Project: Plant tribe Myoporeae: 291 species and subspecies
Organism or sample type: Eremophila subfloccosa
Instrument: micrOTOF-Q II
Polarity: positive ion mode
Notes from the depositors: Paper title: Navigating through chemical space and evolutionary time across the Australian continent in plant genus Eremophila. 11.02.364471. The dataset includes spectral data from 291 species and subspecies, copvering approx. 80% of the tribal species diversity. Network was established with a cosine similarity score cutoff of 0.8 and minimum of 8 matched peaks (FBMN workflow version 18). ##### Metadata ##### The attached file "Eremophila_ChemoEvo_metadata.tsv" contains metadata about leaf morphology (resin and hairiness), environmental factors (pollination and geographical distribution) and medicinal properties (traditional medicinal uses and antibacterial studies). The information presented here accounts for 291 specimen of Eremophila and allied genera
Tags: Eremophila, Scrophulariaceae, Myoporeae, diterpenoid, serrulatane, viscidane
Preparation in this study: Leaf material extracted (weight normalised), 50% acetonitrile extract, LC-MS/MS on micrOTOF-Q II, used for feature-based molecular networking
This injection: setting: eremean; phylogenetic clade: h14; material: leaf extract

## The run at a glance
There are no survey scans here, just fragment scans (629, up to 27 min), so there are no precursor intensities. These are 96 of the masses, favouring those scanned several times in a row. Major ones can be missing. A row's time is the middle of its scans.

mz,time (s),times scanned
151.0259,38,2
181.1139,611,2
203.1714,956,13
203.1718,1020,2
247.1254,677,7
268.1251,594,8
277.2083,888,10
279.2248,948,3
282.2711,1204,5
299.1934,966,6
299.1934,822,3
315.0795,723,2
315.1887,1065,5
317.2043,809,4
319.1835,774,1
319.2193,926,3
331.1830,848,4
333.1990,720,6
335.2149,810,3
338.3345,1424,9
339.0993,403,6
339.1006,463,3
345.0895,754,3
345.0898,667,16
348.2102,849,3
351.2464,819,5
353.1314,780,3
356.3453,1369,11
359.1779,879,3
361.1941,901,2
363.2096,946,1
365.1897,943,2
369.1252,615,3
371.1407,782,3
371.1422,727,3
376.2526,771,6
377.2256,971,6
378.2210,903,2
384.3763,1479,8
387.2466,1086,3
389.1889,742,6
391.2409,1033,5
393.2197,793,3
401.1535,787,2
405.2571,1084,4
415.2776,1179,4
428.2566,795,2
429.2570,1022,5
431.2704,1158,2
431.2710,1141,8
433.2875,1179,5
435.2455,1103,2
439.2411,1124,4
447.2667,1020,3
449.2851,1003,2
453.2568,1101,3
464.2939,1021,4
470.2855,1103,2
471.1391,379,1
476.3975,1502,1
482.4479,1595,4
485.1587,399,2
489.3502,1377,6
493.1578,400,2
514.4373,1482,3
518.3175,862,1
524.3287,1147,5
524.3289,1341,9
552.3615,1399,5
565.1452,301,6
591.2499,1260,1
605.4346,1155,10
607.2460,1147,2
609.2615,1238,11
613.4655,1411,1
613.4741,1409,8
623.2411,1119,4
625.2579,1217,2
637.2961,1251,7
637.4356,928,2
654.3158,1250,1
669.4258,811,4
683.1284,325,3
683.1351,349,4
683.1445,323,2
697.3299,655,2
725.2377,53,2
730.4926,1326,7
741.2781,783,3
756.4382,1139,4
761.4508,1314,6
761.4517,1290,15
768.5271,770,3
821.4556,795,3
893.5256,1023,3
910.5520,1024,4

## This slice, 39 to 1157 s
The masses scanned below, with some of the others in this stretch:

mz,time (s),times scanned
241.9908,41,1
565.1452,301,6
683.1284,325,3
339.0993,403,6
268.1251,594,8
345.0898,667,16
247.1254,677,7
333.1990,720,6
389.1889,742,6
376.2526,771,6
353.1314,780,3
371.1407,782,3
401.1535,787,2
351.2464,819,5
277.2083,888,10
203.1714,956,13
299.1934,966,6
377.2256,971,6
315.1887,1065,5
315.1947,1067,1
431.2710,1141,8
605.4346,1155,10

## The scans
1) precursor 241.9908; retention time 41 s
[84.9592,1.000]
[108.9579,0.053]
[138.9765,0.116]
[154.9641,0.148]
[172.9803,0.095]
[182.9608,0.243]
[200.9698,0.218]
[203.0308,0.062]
Reads as inorganic or metal-containing ion.

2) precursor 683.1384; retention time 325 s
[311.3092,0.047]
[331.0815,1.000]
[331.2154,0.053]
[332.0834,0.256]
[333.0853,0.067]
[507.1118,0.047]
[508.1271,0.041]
The ion is C29H31O19+. This scan alone may not settle the call.
Annotated peaks: 507.1118: C23H23O13+; 331.0815: C17H15O7+

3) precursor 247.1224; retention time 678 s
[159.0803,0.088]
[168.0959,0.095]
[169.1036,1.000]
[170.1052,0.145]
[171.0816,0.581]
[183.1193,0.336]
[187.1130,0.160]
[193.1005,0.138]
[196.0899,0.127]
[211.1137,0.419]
Reads as calcium adduct ion (CaC10H23O4+).

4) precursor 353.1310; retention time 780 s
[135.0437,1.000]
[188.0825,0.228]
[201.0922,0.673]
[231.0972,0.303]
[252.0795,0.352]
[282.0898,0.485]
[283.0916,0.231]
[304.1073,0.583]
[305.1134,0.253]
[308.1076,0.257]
Reads as calcium adduct ion (CaC13H29O6S+).

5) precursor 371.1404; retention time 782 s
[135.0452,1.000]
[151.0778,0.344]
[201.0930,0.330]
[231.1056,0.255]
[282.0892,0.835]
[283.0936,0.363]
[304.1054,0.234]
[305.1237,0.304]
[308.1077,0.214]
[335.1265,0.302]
Reads as calcium adduct ion (CaC16H27O7+).

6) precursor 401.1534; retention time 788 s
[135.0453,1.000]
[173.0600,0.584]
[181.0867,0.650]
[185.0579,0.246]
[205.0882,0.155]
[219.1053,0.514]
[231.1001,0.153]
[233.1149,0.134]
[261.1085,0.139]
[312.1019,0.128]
Reads as calcium adduct ion (CaC17H29O8+).

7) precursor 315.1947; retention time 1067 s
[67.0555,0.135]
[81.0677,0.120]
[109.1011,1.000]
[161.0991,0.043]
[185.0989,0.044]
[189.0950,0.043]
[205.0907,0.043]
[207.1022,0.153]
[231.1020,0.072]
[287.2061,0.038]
Best ion formula, uncertain: C20H27O3+.
Annotated peaks: 231.1020: C14H15O3+; 207.1022: C12H15O3+; 109.1011: C8H13+; 67.0555: C5H7+

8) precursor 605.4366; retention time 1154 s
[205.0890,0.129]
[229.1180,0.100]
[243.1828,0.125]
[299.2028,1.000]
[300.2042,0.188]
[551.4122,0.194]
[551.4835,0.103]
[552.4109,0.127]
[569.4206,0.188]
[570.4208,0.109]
Best ion formula, uncertain: C36H61O7+.
Annotated peaks: 569.4206: C36H57O5+; 551.4122: C36H55O4+; 299.2028: C20H27O2+

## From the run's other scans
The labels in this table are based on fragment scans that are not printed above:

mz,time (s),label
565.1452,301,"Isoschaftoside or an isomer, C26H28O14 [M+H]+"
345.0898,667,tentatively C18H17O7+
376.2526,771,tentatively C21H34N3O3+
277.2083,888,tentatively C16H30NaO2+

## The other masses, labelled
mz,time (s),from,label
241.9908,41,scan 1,probably an inorganic or metal-containing ion
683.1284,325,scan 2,probably C29H31O19+
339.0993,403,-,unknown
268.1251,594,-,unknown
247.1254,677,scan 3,probably a calcium adduct ion
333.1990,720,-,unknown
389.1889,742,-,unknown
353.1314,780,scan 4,probably a calcium adduct ion
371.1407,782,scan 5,probably a calcium adduct ion
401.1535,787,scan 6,probably a calcium adduct ion
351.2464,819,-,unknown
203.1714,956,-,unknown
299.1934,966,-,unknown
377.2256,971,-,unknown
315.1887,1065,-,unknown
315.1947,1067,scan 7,tentatively C20H27O3+
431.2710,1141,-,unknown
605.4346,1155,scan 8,tentatively C36H61O7+